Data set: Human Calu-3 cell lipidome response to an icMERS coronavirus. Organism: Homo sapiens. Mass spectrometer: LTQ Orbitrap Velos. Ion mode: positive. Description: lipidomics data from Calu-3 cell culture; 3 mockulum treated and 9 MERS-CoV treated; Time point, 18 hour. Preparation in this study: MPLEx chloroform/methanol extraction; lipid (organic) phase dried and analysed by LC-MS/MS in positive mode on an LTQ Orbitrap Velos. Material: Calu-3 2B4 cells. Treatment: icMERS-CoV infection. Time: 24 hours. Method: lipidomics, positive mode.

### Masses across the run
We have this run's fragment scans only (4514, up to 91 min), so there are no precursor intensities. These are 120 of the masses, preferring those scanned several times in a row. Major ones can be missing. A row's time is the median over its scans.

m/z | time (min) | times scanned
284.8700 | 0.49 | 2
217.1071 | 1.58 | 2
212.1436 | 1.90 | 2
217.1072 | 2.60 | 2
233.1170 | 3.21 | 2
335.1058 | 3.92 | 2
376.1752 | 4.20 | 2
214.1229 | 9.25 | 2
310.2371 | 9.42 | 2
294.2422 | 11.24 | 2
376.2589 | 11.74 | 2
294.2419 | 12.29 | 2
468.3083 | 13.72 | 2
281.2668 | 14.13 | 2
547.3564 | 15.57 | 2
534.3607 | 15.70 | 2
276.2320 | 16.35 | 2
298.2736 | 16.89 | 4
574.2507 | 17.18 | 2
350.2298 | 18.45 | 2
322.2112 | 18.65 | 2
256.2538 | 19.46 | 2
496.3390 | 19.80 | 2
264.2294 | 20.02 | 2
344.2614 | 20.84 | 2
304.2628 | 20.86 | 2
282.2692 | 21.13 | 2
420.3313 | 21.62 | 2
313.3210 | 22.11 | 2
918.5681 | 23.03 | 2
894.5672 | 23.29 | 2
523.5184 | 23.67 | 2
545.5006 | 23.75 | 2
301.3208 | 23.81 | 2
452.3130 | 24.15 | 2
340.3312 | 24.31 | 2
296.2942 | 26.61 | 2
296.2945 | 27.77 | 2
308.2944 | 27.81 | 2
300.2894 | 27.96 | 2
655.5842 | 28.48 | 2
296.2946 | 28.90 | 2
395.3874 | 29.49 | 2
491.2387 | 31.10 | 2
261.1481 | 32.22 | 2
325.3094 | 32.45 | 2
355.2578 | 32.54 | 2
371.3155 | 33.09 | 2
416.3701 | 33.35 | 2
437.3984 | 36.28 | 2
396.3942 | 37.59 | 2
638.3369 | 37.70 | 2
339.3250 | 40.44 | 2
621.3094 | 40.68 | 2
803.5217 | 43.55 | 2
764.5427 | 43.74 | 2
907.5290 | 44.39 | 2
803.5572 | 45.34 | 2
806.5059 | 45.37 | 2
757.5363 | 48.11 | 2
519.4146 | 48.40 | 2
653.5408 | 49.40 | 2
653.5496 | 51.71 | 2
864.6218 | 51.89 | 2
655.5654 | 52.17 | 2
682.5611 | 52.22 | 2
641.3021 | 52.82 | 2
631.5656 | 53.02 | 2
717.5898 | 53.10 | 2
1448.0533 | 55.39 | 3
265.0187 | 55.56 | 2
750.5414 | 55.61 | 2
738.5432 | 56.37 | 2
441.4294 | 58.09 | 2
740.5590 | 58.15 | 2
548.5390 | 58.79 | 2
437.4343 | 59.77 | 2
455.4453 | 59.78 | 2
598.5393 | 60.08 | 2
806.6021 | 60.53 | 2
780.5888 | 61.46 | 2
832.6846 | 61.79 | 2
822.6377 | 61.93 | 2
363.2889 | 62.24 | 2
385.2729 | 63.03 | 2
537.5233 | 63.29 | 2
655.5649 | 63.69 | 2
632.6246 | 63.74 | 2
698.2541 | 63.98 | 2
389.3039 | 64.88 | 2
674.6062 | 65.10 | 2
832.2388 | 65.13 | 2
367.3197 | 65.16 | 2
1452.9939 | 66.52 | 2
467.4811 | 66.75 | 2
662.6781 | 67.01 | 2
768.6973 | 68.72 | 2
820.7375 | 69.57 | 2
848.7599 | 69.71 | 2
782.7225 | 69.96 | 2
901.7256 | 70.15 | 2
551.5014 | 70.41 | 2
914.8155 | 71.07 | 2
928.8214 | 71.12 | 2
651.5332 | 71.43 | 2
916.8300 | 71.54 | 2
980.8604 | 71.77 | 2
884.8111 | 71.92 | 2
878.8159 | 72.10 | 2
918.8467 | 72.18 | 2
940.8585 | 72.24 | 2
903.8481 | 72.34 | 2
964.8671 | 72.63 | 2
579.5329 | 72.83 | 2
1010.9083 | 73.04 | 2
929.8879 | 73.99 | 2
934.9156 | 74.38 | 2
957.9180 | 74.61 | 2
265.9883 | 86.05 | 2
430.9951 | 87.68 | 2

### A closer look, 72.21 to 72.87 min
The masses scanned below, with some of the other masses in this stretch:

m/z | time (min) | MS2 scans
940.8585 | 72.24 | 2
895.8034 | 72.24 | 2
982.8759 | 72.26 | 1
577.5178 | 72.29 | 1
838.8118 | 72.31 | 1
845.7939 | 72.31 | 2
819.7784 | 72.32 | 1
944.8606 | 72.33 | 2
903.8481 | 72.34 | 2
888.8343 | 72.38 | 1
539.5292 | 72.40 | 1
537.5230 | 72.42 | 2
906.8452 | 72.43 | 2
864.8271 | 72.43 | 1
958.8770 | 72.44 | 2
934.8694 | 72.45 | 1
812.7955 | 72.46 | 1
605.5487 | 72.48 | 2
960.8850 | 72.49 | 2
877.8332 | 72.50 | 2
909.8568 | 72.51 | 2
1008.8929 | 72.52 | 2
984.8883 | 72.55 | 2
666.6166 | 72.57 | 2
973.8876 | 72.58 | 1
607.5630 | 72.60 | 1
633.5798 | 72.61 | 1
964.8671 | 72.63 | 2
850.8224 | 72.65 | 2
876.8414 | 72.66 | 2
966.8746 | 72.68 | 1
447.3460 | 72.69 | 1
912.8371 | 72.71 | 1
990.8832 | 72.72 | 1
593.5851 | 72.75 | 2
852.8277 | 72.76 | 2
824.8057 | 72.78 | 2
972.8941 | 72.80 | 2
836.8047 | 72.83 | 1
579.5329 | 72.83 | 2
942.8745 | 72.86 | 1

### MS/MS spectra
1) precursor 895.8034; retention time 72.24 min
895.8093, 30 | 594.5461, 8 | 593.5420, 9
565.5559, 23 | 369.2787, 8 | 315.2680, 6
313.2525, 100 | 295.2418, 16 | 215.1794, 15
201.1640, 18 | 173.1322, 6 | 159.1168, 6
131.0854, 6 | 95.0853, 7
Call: Likely formula C59H106O5 ([M+H]+, ion C59H107O5+). Estimated probability 0.93. Likely class: Glycerolipids.
Peak formulas, by exact mass: 95.0853: C7H11+; 131.0854: C10H11+; 159.1168: C12H15+; 173.1322: C13H17+; 201.1640: C15H21+; 215.1794: C16H23+; 295.2418: C22H31+; 313.2525: C22H33O+; 315.2680: C22H35O+; 369.2787: C25H37O2+; 565.5559: C37H73O3+; 895.8093: precursor

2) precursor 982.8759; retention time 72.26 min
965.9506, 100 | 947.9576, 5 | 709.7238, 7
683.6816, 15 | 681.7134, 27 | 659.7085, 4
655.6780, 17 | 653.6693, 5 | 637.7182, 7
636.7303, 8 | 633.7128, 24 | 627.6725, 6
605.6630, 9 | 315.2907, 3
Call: Tentative composition C63H116NO6+. Some main peaks are unassigned, so the spectrum may be mixed.

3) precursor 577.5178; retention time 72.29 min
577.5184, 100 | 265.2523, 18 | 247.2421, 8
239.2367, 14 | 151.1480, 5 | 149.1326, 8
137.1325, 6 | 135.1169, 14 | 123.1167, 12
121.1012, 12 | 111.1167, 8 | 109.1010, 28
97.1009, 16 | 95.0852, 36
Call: The ion is C37H69O4+. Estimated probability 1.00. Likely class: Glycerolipids.
Peak formulas, by exact mass: 95.0852: C7H11+; 97.1009: C7H13+; 109.1010: C8H13+; 111.1167: C8H15+; 121.1012: C9H13+; 123.1167: C9H15+; 135.1169: C10H15+; 137.1325: C10H17+; 149.1326: C11H17+; 151.1480: C11H19+; 239.2367: C16H31O+; 247.2421: C18H31+; 265.2523: C18H33O+; 577.5184: precursor

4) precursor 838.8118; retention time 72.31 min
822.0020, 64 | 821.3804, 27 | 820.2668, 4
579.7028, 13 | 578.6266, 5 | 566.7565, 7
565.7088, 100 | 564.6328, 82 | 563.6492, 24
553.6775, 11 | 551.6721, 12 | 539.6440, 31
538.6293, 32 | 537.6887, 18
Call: Tentative composition C53H106NO5+. What was isolated is the M+2 isotope of that ion.

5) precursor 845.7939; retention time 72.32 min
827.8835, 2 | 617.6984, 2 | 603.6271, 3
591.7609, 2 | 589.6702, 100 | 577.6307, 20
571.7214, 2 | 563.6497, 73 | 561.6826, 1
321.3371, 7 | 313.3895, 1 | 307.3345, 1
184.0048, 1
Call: Tentative composition C55H105O5+.

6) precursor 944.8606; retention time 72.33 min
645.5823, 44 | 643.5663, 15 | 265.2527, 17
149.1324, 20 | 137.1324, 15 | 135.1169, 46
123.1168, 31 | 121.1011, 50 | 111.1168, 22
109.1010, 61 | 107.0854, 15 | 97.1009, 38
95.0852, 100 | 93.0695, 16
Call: The ion is C60H114NO6+. Estimated probability 1.00. Likely class: Glycerolipids.
Peak formulas, by exact mass: 93.0695: C7H9+; 95.0852: C7H11+; 97.1009: C7H13+; 107.0854: C8H11+; 109.1010: C8H13+; 111.1168: C8H15+; 121.1011: C9H13+; 123.1168: C9H15+; 135.1169: C10H15+; 137.1324: C10H17+; 149.1324: C11H17+; 265.2527: C18H33O+; 643.5663: C42H75O4+; 645.5823: C42H77O4+

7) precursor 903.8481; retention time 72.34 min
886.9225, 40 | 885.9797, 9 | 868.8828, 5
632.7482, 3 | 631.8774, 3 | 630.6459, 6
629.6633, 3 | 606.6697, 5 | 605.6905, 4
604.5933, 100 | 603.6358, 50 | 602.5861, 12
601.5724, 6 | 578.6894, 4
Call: Tentative composition C57H111N2O5+. Another ion of the same compound would help confirm this.

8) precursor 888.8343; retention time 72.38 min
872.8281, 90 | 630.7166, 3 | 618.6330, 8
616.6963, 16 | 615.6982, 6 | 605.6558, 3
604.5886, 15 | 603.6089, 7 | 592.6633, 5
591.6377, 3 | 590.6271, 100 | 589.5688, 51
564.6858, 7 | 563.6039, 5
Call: Tentative composition C57H110NO5+. This scan alone may not settle the call.

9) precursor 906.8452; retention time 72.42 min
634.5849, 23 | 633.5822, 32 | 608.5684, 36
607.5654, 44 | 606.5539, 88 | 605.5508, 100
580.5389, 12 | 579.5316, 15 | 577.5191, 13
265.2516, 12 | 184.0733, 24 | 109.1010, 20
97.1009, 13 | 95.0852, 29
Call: triacylglycerol; TG 54:1; C57H108O6; [M+NH4]+. Sum composition; the individual chains are not resolved.
Peak formulas, by exact mass: 95.0852: C7H11+; 97.1009: C7H13+; 109.1010: C8H13+; 265.2516: C18H33O+; 577.5191: C37H69O4+; 579.5316: C37H71O4+; 605.5508: C39H73O4+; 607.5654: C39H75O4+; 633.5822: C41H77O4+

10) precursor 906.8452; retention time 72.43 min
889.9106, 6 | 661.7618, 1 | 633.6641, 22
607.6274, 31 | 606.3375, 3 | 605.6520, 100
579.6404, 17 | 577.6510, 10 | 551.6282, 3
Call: Tentative composition C57H112NO6+.

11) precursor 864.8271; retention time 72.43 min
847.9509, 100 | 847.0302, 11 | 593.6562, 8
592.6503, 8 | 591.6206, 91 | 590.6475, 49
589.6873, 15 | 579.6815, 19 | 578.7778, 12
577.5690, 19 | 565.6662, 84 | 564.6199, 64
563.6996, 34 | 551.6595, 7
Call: Tentative composition C55H108NO5+. What was isolated is the M+2 isotope of that ion.

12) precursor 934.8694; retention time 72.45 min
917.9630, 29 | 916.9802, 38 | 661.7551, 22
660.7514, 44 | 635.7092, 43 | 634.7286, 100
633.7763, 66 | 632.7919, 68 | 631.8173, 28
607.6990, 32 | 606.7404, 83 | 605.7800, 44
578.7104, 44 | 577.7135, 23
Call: Tentative composition C59H114NO6+. What was isolated is the M+2 isotope of that ion.

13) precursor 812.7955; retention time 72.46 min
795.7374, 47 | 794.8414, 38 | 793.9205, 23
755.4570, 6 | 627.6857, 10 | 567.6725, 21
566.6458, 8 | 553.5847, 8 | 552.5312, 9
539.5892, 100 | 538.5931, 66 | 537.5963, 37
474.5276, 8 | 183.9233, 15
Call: Tentative composition C51H104NO5+. What was isolated is the M+2 isotope of that ion.

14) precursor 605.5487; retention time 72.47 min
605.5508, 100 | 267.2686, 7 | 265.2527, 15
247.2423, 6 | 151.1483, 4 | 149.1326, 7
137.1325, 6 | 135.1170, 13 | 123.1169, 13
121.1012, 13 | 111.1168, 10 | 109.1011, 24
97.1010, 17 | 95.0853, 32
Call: The ion is C39H73O4+. Estimated probability 0.96. Likely class: Glycerolipids.
Peak formulas, by exact mass: 95.0853: C7H11+; 97.1010: C7H13+; 109.1011: C8H13+; 111.1168: C8H15+; 121.1012: C9H13+; 123.1169: C9H15+; 135.1170: C10H15+; 137.1325: C10H17+; 149.1326: C11H17+; 151.1483: C11H19+; 247.2423: C18H31+; 265.2527: C18H33O+; 267.2686: C18H35O+; 605.5508: precursor

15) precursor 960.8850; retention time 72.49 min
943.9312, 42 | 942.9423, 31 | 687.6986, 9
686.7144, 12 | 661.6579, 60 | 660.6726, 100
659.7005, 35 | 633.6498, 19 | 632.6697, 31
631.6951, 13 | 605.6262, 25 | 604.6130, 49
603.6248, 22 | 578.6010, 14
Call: Tentative composition C61H116NO6+. What was isolated is the M+2 isotope of that ion.

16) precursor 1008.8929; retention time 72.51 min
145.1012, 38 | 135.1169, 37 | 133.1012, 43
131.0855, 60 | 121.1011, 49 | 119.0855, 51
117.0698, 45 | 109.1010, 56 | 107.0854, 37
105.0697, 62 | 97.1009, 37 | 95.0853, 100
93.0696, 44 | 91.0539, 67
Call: Likely formula C65H114O6 ([M+NH4]+, ion C65H118NO6+). Estimated probability 0.99. Likely class: Glycerolipids.
Peak formulas, by exact mass: 91.0539: C7H7+; 93.0696: C7H9+; 95.0853: C7H11+; 97.1009: C7H13+; 105.0697: C8H9+; 107.0854: C8H11+; 109.1010: C8H13+; 117.0698: C9H9+; 119.0855: C9H11+; 121.1011: C9H13+; 131.0855: C10H11+; 133.1012: C10H13+; 135.1169: C10H15+; 145.1012: C11H13+

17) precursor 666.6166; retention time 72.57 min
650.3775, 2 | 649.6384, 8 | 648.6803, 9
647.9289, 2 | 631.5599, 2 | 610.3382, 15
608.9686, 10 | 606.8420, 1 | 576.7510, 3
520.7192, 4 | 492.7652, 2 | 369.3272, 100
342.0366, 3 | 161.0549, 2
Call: The ion is C45H80NO2+. This scan alone may not settle the call.

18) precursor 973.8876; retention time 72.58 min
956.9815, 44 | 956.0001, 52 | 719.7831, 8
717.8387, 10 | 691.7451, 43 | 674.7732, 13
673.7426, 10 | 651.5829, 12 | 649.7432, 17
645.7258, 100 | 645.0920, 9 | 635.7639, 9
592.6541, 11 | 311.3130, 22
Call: Tentative composition C61H117N2O6+. Another ion of the same compound would help confirm this.

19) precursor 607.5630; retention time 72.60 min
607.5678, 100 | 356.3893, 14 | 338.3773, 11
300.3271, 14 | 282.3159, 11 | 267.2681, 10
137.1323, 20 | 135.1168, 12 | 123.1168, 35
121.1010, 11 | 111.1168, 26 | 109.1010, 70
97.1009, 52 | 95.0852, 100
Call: Tentative composition C39H75O4+. This scan alone may not settle the call. Estimated probability 0.70.
Peak formulas, by exact mass: 95.0852: C7H11+; 97.1009: C7H13+; 109.1010: C8H13+; 111.1168: C8H15+; 121.1010: C9H13+; 123.1168: C9H15+; 135.1168: C10H15+; 137.1323: C10H17+; 267.2681: C18H35O+; 607.5678: precursor

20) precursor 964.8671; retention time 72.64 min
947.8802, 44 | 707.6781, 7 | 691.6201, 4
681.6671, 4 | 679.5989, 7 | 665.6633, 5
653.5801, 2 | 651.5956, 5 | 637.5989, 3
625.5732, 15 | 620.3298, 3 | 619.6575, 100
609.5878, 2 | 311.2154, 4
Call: Tentative composition C63H114NO5+. This scan alone may not settle the call.

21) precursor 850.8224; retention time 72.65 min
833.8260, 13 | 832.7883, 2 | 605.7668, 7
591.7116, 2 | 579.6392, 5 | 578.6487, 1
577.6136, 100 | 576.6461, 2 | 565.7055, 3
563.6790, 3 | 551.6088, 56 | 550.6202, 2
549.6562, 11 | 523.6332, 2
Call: Tentative composition C54H108NO5+. This scan alone may not settle the call. Estimated probability 0.82.

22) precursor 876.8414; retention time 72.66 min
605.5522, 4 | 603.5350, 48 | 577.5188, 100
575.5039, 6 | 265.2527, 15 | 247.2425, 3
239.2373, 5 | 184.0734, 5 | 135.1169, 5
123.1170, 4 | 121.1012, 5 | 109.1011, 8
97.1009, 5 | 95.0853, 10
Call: Formula only (level 4): C56H106O5, [M+NH4]+.
Peak formulas, by exact mass: 95.0853: C7H11+; 97.1009: C7H13+; 109.1011: C8H13+; 121.1012: C9H13+; 123.1170: C9H15+; 135.1169: C10H15+; 239.2373: C16H31O+; 265.2527: C18H33O+; 577.5188: C37H69O4+; 605.5522: C39H73O4+

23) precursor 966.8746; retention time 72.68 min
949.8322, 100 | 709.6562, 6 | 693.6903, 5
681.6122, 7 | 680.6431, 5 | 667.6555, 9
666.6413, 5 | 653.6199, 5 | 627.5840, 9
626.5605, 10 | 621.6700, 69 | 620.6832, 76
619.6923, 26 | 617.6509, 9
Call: Tentative composition C63H114NO5+. What was isolated is the M+2 isotope of that ion.

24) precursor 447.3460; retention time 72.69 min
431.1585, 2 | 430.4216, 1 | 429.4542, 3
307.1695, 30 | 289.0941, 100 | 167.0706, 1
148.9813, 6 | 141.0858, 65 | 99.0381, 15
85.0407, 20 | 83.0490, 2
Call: Tentative composition C28H47O4+. This scan alone may not settle the call. Some main peaks are unassigned, so the spectrum may be mixed.

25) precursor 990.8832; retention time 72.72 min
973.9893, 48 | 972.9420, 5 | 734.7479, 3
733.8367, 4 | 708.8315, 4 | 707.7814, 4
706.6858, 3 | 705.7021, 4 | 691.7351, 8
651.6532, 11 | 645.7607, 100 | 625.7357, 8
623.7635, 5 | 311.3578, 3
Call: Tentative composition C65H116NO5+. This scan alone may not settle the call.

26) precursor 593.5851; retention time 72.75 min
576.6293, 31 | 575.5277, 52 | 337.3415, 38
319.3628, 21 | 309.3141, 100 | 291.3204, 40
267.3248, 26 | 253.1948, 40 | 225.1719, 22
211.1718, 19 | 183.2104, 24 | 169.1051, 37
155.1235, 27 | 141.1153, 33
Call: Tentative composition C39H77O3+.

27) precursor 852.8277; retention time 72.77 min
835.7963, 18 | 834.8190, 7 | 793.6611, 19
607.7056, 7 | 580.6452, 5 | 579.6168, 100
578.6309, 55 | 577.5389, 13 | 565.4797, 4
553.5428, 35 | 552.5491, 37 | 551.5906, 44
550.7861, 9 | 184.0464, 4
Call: Tentative composition C54H108NO5+. What was isolated is the M+2 isotope of that ion.

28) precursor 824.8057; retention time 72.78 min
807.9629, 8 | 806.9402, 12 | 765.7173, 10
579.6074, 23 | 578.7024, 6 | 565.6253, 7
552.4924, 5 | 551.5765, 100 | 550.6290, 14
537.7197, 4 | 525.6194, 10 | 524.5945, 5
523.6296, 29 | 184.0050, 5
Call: Tentative composition C52H106NO5+. Estimated probability 0.80.
Peak formulas, by exact mass: 550.6290: C38H80N+; 551.5765: C37H75O2+; 565.6253: C39H81O+; 579.6074: C39H79O2+

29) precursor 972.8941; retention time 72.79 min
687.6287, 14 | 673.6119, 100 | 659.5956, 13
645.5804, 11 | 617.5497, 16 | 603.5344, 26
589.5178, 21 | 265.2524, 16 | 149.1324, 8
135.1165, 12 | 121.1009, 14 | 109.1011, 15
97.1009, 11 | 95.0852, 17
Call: Lipid: TG 59:3 (C62H114O6, [M+NH4]+). Sum composition; the individual chains are not resolved.
Peak formulas, by exact mass: 95.0852: C7H11+; 97.1009: C7H13+; 109.1011: C8H13+; 121.1009: C9H13+; 135.1165: C10H15+; 149.1324: C11H17+; 265.2524: C18H33O+; 589.5178: C38H69O4+; 603.5344: C39H71O4+; 617.5497: C40H73O4+; 645.5804: C42H77O4+; 659.5956: C43H79O4+; 673.6119: C44H81O4+; 687.6287: C45H83O4+

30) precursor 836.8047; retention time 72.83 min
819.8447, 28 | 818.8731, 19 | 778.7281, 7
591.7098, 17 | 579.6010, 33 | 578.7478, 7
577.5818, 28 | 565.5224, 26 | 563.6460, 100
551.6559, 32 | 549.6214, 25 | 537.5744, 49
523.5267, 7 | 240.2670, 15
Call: Tentative composition C53H106NO5+.

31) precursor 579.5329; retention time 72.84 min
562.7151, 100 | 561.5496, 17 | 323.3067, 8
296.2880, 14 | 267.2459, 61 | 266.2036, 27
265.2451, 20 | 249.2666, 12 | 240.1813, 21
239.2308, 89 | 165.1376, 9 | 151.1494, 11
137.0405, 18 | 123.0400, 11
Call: The ion is C37H71O4+. This scan alone may not settle the call.

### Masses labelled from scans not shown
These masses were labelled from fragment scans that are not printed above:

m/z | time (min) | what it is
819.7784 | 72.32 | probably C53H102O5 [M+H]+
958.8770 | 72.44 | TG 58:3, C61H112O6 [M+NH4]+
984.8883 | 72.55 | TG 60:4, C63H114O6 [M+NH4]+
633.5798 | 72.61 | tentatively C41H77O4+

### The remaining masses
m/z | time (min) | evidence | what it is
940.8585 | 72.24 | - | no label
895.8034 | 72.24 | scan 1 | probably C59H106O5 [M+H]+
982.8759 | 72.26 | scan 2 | tentatively C63H116NO6+ (the spectrum may be mixed)
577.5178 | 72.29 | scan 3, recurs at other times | C37H69O4+ (perhaps background, or a peak's tail)
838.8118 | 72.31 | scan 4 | perhaps an isotope peak of C53H106NO5+
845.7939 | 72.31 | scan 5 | tentatively C55H105O5+
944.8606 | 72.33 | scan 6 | C60H114NO6+
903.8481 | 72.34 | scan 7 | tentatively C57H111N2O5+
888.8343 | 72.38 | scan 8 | tentatively C57H110NO5+
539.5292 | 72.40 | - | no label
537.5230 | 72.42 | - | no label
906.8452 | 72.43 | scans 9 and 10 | TG 54:1, C57H108O6 [M+NH4]+
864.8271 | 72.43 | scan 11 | perhaps an isotope peak of C55H108NO5+
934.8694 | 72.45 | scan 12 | perhaps an isotope peak of C59H114NO6+
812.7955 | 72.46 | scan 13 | perhaps an isotope peak of C51H104NO5+
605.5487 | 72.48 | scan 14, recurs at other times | C39H73O4+ (perhaps background, or a peak's tail)
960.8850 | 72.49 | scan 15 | perhaps an isotope peak of C61H116NO6+
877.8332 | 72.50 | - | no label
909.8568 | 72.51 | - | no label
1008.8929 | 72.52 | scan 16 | probably C65H114O6 [M+NH4]+
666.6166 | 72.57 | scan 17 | probably C45H80NO2+
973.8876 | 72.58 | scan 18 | tentatively C61H117N2O6+
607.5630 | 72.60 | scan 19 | tentatively C39H75O4+
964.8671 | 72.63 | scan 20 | tentatively C63H114NO5+
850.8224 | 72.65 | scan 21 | tentatively C54H108NO5+
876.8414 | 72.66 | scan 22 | probably C56H106O5 [M+NH4]+
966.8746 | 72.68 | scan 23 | perhaps an isotope peak of C63H114NO5+
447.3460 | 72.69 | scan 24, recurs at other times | tentatively C28H47O4+ (the spectrum may be mixed) (perhaps background, or a peak's tail)
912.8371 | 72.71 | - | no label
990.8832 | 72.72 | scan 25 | tentatively C65H116NO5+
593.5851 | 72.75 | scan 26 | tentatively C39H77O3+
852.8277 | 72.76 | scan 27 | perhaps an isotope peak of C54H108NO5+
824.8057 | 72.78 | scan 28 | tentatively C52H106NO5+
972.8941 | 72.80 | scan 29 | TG 59:3, C62H114O6 [M+NH4]+
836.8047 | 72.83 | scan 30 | tentatively C53H106NO5+
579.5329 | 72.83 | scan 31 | probably C37H71O4+
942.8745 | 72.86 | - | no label